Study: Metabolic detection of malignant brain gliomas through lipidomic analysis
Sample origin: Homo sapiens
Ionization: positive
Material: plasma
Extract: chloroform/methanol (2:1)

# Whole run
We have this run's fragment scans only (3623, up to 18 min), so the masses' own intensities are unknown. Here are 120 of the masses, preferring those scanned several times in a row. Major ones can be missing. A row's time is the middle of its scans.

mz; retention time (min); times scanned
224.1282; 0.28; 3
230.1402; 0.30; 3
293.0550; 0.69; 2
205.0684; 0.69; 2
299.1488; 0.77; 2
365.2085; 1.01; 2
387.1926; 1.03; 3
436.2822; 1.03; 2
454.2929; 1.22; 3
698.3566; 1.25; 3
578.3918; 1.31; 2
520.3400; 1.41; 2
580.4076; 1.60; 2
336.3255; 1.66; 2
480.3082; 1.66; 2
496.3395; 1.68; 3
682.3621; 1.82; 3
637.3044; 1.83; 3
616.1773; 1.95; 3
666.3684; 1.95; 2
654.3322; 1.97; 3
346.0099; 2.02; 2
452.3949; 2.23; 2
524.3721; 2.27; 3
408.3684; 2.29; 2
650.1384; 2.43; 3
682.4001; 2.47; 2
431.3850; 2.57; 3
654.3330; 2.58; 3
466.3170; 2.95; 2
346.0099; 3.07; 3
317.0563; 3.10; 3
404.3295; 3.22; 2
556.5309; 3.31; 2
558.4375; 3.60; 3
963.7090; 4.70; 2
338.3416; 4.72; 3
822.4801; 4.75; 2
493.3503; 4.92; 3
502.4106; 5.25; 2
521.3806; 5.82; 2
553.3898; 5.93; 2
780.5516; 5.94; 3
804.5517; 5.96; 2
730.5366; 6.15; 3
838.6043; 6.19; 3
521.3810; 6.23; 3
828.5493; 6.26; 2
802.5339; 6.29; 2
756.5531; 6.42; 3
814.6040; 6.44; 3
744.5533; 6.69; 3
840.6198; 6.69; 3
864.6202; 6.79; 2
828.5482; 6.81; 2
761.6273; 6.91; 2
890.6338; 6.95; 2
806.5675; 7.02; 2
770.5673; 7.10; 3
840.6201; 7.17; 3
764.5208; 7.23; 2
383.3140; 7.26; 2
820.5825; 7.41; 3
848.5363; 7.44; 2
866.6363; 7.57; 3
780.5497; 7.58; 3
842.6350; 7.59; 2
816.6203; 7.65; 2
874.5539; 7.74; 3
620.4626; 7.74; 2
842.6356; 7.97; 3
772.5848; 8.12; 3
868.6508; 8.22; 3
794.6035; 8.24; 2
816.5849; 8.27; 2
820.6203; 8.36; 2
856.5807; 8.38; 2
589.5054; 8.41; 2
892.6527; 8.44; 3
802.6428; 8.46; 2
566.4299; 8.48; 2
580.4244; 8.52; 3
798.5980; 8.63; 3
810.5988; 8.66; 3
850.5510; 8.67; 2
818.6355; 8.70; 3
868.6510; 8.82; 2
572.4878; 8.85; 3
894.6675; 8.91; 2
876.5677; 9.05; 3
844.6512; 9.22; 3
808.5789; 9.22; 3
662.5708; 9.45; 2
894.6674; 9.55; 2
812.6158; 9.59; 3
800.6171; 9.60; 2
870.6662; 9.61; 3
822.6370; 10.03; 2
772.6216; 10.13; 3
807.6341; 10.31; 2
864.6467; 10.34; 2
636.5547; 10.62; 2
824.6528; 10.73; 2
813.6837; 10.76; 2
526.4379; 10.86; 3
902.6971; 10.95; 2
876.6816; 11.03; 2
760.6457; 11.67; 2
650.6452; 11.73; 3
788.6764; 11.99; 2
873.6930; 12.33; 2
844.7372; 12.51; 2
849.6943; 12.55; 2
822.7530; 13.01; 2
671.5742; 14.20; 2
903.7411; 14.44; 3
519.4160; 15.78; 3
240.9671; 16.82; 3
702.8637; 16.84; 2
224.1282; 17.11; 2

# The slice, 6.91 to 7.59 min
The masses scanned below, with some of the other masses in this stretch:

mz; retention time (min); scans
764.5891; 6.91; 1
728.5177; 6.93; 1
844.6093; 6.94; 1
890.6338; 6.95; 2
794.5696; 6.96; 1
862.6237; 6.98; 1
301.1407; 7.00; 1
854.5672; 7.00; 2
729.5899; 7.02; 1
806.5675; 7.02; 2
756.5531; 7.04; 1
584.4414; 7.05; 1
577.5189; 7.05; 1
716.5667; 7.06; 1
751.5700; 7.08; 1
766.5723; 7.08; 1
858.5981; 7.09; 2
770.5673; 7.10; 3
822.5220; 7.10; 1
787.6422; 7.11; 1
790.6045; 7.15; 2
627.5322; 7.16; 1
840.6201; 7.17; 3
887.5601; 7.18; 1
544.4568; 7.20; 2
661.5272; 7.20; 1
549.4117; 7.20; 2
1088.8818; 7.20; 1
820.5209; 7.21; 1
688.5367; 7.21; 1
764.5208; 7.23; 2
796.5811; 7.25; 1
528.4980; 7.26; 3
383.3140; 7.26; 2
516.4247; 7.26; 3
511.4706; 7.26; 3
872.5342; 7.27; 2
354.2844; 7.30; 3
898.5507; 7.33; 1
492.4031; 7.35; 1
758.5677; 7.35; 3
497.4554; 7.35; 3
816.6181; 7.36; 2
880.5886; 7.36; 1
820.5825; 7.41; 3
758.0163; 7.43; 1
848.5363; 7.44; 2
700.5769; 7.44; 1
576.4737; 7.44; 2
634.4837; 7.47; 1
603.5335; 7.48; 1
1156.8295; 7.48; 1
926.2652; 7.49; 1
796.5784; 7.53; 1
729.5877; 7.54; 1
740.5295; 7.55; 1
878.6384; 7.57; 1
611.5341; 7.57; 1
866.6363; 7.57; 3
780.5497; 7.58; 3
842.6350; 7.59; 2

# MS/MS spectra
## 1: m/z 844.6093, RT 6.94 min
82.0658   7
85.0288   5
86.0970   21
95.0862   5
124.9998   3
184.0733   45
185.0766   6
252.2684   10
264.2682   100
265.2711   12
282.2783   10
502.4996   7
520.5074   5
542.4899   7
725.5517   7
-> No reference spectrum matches. No formula scored well. Low-mass fragments fit 86.0970 C5H12N+, 85.0288 C4H5O2+, 82.0658 C5H8N+.

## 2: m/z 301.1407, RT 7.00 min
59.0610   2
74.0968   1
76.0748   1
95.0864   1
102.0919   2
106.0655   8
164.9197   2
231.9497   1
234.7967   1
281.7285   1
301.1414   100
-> Composition C16H22NaO4+; not identified further. May be an in-source fragment.

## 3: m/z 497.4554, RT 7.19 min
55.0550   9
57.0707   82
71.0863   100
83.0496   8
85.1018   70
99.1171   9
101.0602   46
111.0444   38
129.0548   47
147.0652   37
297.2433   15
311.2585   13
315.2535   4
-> Composition C31H61O4+; not identified further. (p = 0.99). Likely class: Fatty Acyls.
Peak formulas, by exact mass:
  m/z 55.0550 C4H7+
  m/z 57.0707 C4H9+
  m/z 71.0863 C5H11+
  m/z 83.0496 C5H7O+
  m/z 85.1018 C6H13+
  m/z 99.1171 C7H15+
  m/z 101.0602 C5H9O2+
  m/z 111.0444 C6H7O2+
  m/z 129.0548 C6H9O3+
  m/z 147.0652 C6H11O4+
  m/z 297.2433 C18H33O3+
  m/z 311.2585 C19H35O3+

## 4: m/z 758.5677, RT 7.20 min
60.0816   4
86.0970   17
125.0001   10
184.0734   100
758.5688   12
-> phosphatidylcholine; PC 34:2; C42H80NO8P; [M+H]+.
Peak formulas, by exact mass:
  m/z 86.0970 C5H12N+
  m/z 125.0001 C2H6O4P+
  m/z 184.0734 C5H15NO4P+
  m/z 758.5688 precursor

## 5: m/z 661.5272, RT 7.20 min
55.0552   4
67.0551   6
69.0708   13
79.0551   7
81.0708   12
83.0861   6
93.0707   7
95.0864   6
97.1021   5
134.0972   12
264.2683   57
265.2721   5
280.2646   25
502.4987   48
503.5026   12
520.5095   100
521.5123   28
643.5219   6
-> Likely the lipid PE-Cer 34:1;O2 (C36H73N2O6P, [M+H]+). (p = 0.78).
Peak formulas, by exact mass:
  m/z 55.0552 C4H7+
  m/z 67.0551 C5H7+
  m/z 69.0708 C5H9+
  m/z 79.0551 C6H7+
  m/z 81.0708 C6H9+
  m/z 83.0861 C6H11+
  m/z 93.0707 C7H9+
  m/z 95.0864 C7H11+
  m/z 97.1021 C7H13+
  m/z 134.0972 C9H12N+
  m/z 264.2683 C18H34N+
  m/z 280.2646 C18H34NO+
  m/z 502.4987 C34H64NO+
  m/z 520.5095 C34H66NO2+
  m/z 643.5219 C36H72N2O5P+ loss of H2O

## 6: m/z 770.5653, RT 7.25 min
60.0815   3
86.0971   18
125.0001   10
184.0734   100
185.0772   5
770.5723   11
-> Composition C43H81NO8P+; not identified further. (p = 1.00). Likely class: Glycerophospholipids.
Peak formulas, by exact mass:
  m/z 86.0971 C5H12N+
  m/z 125.0001 C2H6O4P+
  m/z 184.0734 C5H15NO4P+
  m/z 770.5723 precursor

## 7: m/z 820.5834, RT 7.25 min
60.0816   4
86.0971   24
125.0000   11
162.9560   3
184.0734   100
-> Composition C47H83NO8P+; not identified further. (p = 0.99). Likely class: Glycerophospholipids.
Peak formulas, by exact mass:
  m/z 86.0971 C5H12N+
  m/z 125.0000 C2H6O4P+
  m/z 184.0734 C5H15NO4P+

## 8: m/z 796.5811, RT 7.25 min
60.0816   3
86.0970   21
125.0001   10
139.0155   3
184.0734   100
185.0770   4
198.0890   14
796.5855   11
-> Composition C45H83NO8P+; not identified further. (p = 0.98). Likely class: Glycerophospholipids.
Peak formulas, by exact mass:
  m/z 86.0970 C5H12N+
  m/z 125.0001 C2H6O4P+
  m/z 184.0734 C5H15NO4P+
  m/z 198.0890 C6H17NO4P+
  m/z 796.5855 precursor

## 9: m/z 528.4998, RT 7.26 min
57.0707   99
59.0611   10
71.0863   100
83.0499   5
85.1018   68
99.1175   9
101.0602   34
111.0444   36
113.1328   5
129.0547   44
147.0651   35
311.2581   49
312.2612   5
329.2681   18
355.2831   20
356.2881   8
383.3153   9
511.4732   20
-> Ion C32H66NO4+, likely [M+NH4]+ of C32H62O4; structure open. (p = 0.98). Likely class: Fatty Acyls.
Possible structures for C32H62O4 [M+NH4]+ (probability):
  bis(11-methyldodecyl) hexanedioate, CC(C)CCCCCCCCCCOC(=O)CCCCC(=O)OCCCCCCCCCCC(C)C (23%)
  ditridecyl hexanedioate, CCCCCCCCCCCCCOC(=O)CCCCC(=O)OCCCCCCCCCCCCC (6%)
  bis(3-butylnonyl) hexanedioate, CCCCCCC(CCCC)CCOC(=O)CCCCC(=O)OCCC(CCCC)CCCCCC (5%)
  other (66%)
Peak formulas, by exact mass:
  m/z 57.0707 C4H9+
  m/z 71.0863 C5H11+
  m/z 83.0499 C5H7O+
  m/z 85.1018 C6H13+
  m/z 99.1175 C7H15+
  m/z 101.0602 C5H9O2+
  m/z 111.0444 C6H7O2+
  m/z 113.1328 C8H17+
  m/z 129.0547 C6H9O3+
  m/z 147.0651 C6H11O4+
  m/z 511.4732 C32H63O4+ loss of NH3

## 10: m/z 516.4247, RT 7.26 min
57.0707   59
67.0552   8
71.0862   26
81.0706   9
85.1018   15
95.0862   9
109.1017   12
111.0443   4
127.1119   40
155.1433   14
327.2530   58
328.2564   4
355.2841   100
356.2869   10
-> Ion C29H58NO6+, likely [M+NH4]+ of C29H54O6; structure open. (p = 0.98). Likely class: Glycerolipids.
Peak formulas, by exact mass:
  m/z 57.0707 C4H9+
  m/z 67.0552 C5H7+
  m/z 71.0862 C5H11+
  m/z 81.0706 C6H9+
  m/z 85.1018 C6H13+
  m/z 95.0862 C7H11+
  m/z 109.1017 C8H13+
  m/z 111.0443 C6H7O2+
  m/z 127.1119 C8H15O+
  m/z 155.1433 C10H19O+
  m/z 327.2530 C19H35O4+
  m/z 355.2841 C21H39O4+

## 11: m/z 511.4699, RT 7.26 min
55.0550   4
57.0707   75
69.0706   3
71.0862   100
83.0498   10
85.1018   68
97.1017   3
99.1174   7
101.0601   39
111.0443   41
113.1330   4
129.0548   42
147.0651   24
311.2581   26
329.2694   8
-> Composition C32H63O4+; not identified further. (p = 0.99). Likely class: Fatty Acyls.
Peak formulas, by exact mass:
  m/z 57.0707 C4H9+
  m/z 71.0862 C5H11+
  m/z 83.0498 C5H7O+
  m/z 85.1018 C6H13+
  m/z 99.1174 C7H15+
  m/z 101.0601 C5H9O2+
  m/z 111.0443 C6H7O2+
  m/z 129.0548 C6H9O3+
  m/z 147.0651 C6H11O4+
  m/z 311.2581 C19H35O3+
  m/z 329.2694 C19H37O4+

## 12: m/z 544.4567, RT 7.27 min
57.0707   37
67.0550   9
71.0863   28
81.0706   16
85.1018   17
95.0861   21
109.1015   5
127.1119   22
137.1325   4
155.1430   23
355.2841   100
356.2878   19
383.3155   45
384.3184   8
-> Ion C31H62NO6+, likely [M+NH4]+ of C31H58O6; structure open. (p = 1.00). Likely class: Glycerolipids.
Peak formulas, by exact mass:
  m/z 57.0707 C4H9+
  m/z 67.0550 C5H7+
  m/z 71.0863 C5H11+
  m/z 81.0706 C6H9+
  m/z 85.1018 C6H13+
  m/z 95.0861 C7H11+
  m/z 109.1015 C8H13+
  m/z 127.1119 C8H15O+
  m/z 155.1430 C10H19O+
  m/z 355.2841 C21H39O4+
  m/z 383.3155 C23H43O4+

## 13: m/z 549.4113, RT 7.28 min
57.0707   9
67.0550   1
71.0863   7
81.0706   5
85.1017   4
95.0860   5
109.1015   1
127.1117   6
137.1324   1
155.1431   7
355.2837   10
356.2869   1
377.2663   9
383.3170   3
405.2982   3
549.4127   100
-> Ion C31H58NaO6+, likely [M+Na]+ of C31H58O6; structure open. (p = 0.95). Likely class: Glycerolipids.
Peak formulas, by exact mass:
  m/z 57.0707 C4H9+
  m/z 67.0550 C5H7+
  m/z 71.0863 C5H11+
  m/z 81.0706 C6H9+
  m/z 85.1017 C6H13+
  m/z 95.0860 C7H11+
  m/z 109.1015 C8H13+
  m/z 127.1117 C8H15O+
  m/z 137.1324 C10H17+
  m/z 155.1431 C10H19O+
  m/z 355.2837 C19H40NaO4+
  m/z 377.2663 C21H38NaO4+
  m/z 383.3170 C23H43O4+
  m/z 405.2982 C23H42NaO4+
  m/z 549.4127 precursor

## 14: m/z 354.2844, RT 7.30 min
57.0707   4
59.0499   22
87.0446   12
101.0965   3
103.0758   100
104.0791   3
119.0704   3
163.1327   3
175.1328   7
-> Ion C17H40NO6+, likely [M+NH4]+ of C17H36O6; structure open. (p = 0.95). Likely class: Organooxygen compounds.
Possible structures for C17H36O6 [M+NH4]+ (probability):
  CCCCOCCOCCOCOCCOCCOCCCC (42%)
  other (58%)
Peak formulas, by exact mass:
  m/z 59.0499 C3H7O+
  m/z 87.0446 C4H7O2+
  m/z 103.0758 C5H11O2+
  m/z 175.1328 C9H19O3+

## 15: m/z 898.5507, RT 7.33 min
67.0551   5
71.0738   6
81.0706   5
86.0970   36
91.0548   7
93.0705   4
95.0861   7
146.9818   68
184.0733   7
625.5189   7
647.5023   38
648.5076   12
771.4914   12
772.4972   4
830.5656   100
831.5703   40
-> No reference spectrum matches. No formula scored well. Low-mass fragments fit 95.0861 C7H11+, 91.0548 C7H7+, 86.0970 C5H12N+.

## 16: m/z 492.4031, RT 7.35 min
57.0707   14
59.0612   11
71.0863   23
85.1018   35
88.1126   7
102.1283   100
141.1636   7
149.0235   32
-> Composition C30H54NO4+; not identified further. (p = 0.97). Likely class: Benzene and substituted derivatives.
Peak formulas, by exact mass:
  m/z 57.0707 C4H9+
  m/z 71.0863 C5H11+
  m/z 85.1018 C6H13+
  m/z 141.1636 C10H21+
  m/z 149.0235 C8H5O3+

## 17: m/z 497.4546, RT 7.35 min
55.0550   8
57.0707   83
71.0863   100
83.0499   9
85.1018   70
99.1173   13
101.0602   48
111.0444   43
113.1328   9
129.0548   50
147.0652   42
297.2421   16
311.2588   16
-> Composition C31H61O4+; not identified further. (p = 0.99). Likely class: Fatty Acyls.
Peak formulas, by exact mass:
  m/z 55.0550 C4H7+
  m/z 57.0707 C4H9+
  m/z 71.0863 C5H11+
  m/z 83.0499 C5H7O+
  m/z 85.1018 C6H13+
  m/z 99.1173 C7H15+
  m/z 101.0602 C5H9O2+
  m/z 111.0444 C6H7O2+
  m/z 113.1328 C8H17+
  m/z 129.0548 C6H9O3+
  m/z 147.0652 C6H11O4+
  m/z 297.2421 C18H33O3+
  m/z 311.2588 C19H35O3+

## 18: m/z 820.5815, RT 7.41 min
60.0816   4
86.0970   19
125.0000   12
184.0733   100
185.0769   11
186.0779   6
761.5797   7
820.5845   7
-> Composition C47H83NO8P+; not identified further. (p = 0.99). Likely class: Glycerophospholipids.
Peak formulas, by exact mass:
  m/z 86.0970 C5H12N+
  m/z 125.0000 C2H6O4P+
  m/z 184.0733 C5H15NO4P+
  m/z 820.5845 precursor

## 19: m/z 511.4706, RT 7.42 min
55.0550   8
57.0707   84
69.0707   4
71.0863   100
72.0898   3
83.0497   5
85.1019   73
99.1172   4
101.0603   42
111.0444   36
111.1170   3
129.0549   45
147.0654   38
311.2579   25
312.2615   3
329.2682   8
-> Composition C32H63O4+; not identified further. (p = 0.98). Likely class: Fatty Acyls.
Peak formulas, by exact mass:
  m/z 55.0550 C4H7+
  m/z 57.0707 C4H9+
  m/z 71.0863 C5H11+
  m/z 83.0497 C5H7O+
  m/z 85.1019 C6H13+
  m/z 101.0603 C5H9O2+
  m/z 111.0444 C6H7O2+
  m/z 129.0549 C6H9O3+
  m/z 147.0654 C6H11O4+
  m/z 311.2579 C19H35O3+

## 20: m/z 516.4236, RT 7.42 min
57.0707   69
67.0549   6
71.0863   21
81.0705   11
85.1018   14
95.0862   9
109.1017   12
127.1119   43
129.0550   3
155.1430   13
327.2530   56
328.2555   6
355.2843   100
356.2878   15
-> Ion C29H58NO6+, likely [M+NH4]+ of C29H54O6; structure open. (p = 0.98). Likely class: Glycerolipids.
Peak formulas, by exact mass:
  m/z 57.0707 C4H9+
  m/z 67.0549 C5H7+
  m/z 71.0863 C5H11+
  m/z 81.0705 C6H9+
  m/z 85.1018 C6H13+
  m/z 95.0862 C7H11+
  m/z 109.1017 C8H13+
  m/z 127.1119 C8H15O+
  m/z 155.1430 C10H19O+
  m/z 327.2530 C19H35O4+
  m/z 355.2843 C21H39O4+

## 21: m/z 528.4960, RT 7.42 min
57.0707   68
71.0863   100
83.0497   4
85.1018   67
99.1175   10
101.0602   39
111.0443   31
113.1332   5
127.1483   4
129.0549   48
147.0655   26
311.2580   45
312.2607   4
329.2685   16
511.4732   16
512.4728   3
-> Ion C32H66NO4+, likely [M+NH4]+ of C32H62O4; structure open. (p = 0.99). Likely class: Fatty Acyls.
Possible structures for C32H62O4 [M+NH4]+ (probability):
  bis(11-methyldodecyl) hexanedioate, CC(C)CCCCCCCCCCOC(=O)CCCCC(=O)OCCCCCCCCCCC(C)C (23%)
  ditridecyl hexanedioate, CCCCCCCCCCCCCOC(=O)CCCCC(=O)OCCCCCCCCCCCCC (6%)
  bis(3-butylnonyl) hexanedioate, CCCCCCC(CCCC)CCOC(=O)CCCCC(=O)OCCC(CCCC)CCCCCC (5%)
  other (66%)
Peak formulas, by exact mass:
  m/z 57.0707 C4H9+
  m/z 71.0863 C5H11+
  m/z 85.1018 C6H13+
  m/z 99.1175 C7H15+
  m/z 101.0602 C5H9O2+
  m/z 111.0443 C6H7O2+
  m/z 113.1332 C8H17+
  m/z 129.0549 C6H9O3+
  m/z 147.0655 C6H11O4+
  m/z 329.2685 C19H37O4+
  m/z 511.4732 C32H63O4+ loss of NH3

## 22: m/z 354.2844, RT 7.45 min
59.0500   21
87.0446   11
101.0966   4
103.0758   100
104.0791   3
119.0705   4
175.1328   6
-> Ion C17H40NO6+, likely [M+NH4]+ of C17H36O6; structure open. (p = 0.95). Likely class: Organooxygen compounds.
Possible structures for C17H36O6 [M+NH4]+ (probability):
  CCCCOCCOCCOCOCCOCCOCCCC (42%)
  other (58%)
Peak formulas, by exact mass:
  m/z 59.0500 C3H7O+
  m/z 87.0446 C4H7O2+
  m/z 103.0758 C5H11O2+
  m/z 175.1328 C9H19O3+

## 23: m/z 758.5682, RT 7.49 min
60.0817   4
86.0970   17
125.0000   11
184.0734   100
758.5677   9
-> [M+H]+ of PC 34:2, C42H80NO8P (rule-based lipid annotation).
Peak formulas, by exact mass:
  m/z 86.0970 C5H12N+
  m/z 125.0000 C2H6O4P+
  m/z 184.0734 C5H15NO4P+
  m/z 758.5677 precursor

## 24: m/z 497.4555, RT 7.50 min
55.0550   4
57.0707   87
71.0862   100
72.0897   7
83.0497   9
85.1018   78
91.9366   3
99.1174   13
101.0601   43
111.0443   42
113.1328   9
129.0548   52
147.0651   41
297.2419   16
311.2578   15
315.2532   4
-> Composition C31H61O4+; not identified further. (p = 0.99). Likely class: Fatty Acyls.
Peak formulas, by exact mass:
  m/z 57.0707 C4H9+
  m/z 71.0862 C5H11+
  m/z 83.0497 C5H7O+
  m/z 85.1018 C6H13+
  m/z 99.1174 C7H15+
  m/z 101.0601 C5H9O2+
  m/z 111.0443 C6H7O2+
  m/z 113.1328 C8H17+
  m/z 129.0548 C6H9O3+
  m/z 147.0651 C6H11O4+
  m/z 311.2578 C19H35O3+
  m/z 315.2532 C18H35O4+

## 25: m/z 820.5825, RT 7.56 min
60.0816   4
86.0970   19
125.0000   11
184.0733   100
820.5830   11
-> Composition C47H83NO8P+; not identified further. (p = 0.99). Likely class: Glycerophospholipids.
Peak formulas, by exact mass:
  m/z 86.0970 C5H12N+
  m/z 125.0000 C2H6O4P+
  m/z 184.0733 C5H15NO4P+
  m/z 820.5830 precursor

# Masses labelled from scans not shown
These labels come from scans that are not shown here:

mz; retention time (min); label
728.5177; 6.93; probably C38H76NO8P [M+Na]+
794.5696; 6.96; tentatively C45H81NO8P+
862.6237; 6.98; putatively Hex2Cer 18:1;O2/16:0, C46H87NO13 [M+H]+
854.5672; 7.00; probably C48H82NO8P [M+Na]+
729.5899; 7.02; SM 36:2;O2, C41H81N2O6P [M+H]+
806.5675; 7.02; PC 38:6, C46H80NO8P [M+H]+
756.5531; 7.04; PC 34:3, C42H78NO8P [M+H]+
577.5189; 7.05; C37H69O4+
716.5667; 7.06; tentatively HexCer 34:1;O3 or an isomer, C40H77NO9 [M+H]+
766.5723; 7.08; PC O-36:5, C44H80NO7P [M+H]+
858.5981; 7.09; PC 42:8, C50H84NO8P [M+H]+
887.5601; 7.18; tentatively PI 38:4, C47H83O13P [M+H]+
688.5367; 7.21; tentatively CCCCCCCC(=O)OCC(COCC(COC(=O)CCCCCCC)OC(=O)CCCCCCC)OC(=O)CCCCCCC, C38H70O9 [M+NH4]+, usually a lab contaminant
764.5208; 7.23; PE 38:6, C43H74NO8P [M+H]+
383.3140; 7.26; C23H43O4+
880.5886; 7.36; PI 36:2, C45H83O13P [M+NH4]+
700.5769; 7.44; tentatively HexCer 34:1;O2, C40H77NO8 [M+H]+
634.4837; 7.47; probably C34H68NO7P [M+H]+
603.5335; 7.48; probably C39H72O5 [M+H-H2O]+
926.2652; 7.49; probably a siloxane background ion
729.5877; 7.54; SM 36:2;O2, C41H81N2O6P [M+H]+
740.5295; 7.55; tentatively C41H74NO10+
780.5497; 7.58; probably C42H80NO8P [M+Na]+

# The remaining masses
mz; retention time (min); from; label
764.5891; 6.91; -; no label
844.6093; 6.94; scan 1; no label
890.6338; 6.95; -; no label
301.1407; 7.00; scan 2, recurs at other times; probably C16H22NaO4+ (perhaps background, or a peak's tail)
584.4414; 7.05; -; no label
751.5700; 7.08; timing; probably [M+Na]+ of the molecule that gives 729.5899 (SM 36:2;O2)
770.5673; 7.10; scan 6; C43H81NO8P+
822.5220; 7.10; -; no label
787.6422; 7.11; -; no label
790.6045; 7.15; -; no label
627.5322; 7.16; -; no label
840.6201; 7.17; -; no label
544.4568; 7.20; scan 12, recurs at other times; probably C31H58O6 [M+NH4]+ (perhaps background, or a peak's tail)
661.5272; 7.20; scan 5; likely PE-Cer 34:1;O2, C36H73N2O6P [M+H]+
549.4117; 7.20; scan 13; probably C31H58O6 [M+Na]+
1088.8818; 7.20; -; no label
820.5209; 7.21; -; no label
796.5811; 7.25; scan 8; C45H83NO8P+
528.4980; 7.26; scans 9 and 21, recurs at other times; probably C32H62O4 [M+NH4]+ (perhaps background, or a peak's tail)
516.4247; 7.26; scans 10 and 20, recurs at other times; probably C29H54O6 [M+NH4]+ (perhaps background, or a peak's tail)
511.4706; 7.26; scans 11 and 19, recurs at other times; C32H63O4+ (perhaps background, or a peak's tail)
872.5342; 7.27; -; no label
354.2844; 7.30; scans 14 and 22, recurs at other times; probably C17H36O6 [M+NH4]+ (perhaps background, or a peak's tail)
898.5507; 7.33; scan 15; no label
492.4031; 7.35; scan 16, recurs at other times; C30H54NO4+ (perhaps background, or a peak's tail)
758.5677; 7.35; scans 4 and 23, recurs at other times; PC 34:2, C42H80NO8P [M+H]+ (perhaps background, or a peak's tail)
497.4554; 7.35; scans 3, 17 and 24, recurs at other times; C31H61O4+ (perhaps background, or a peak's tail)
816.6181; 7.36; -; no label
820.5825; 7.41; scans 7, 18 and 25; C47H83NO8P+
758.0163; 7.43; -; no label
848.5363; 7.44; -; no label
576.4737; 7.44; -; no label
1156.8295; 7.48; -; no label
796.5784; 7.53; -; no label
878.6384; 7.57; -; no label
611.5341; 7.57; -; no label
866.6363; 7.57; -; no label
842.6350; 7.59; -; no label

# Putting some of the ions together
- At 7.02 min, 2 masses probably come from one molecule, SM 36:2;O2 (C41H81N2O6P): 729.5899 [M+H]+ and 751.5700 [M+Na]+.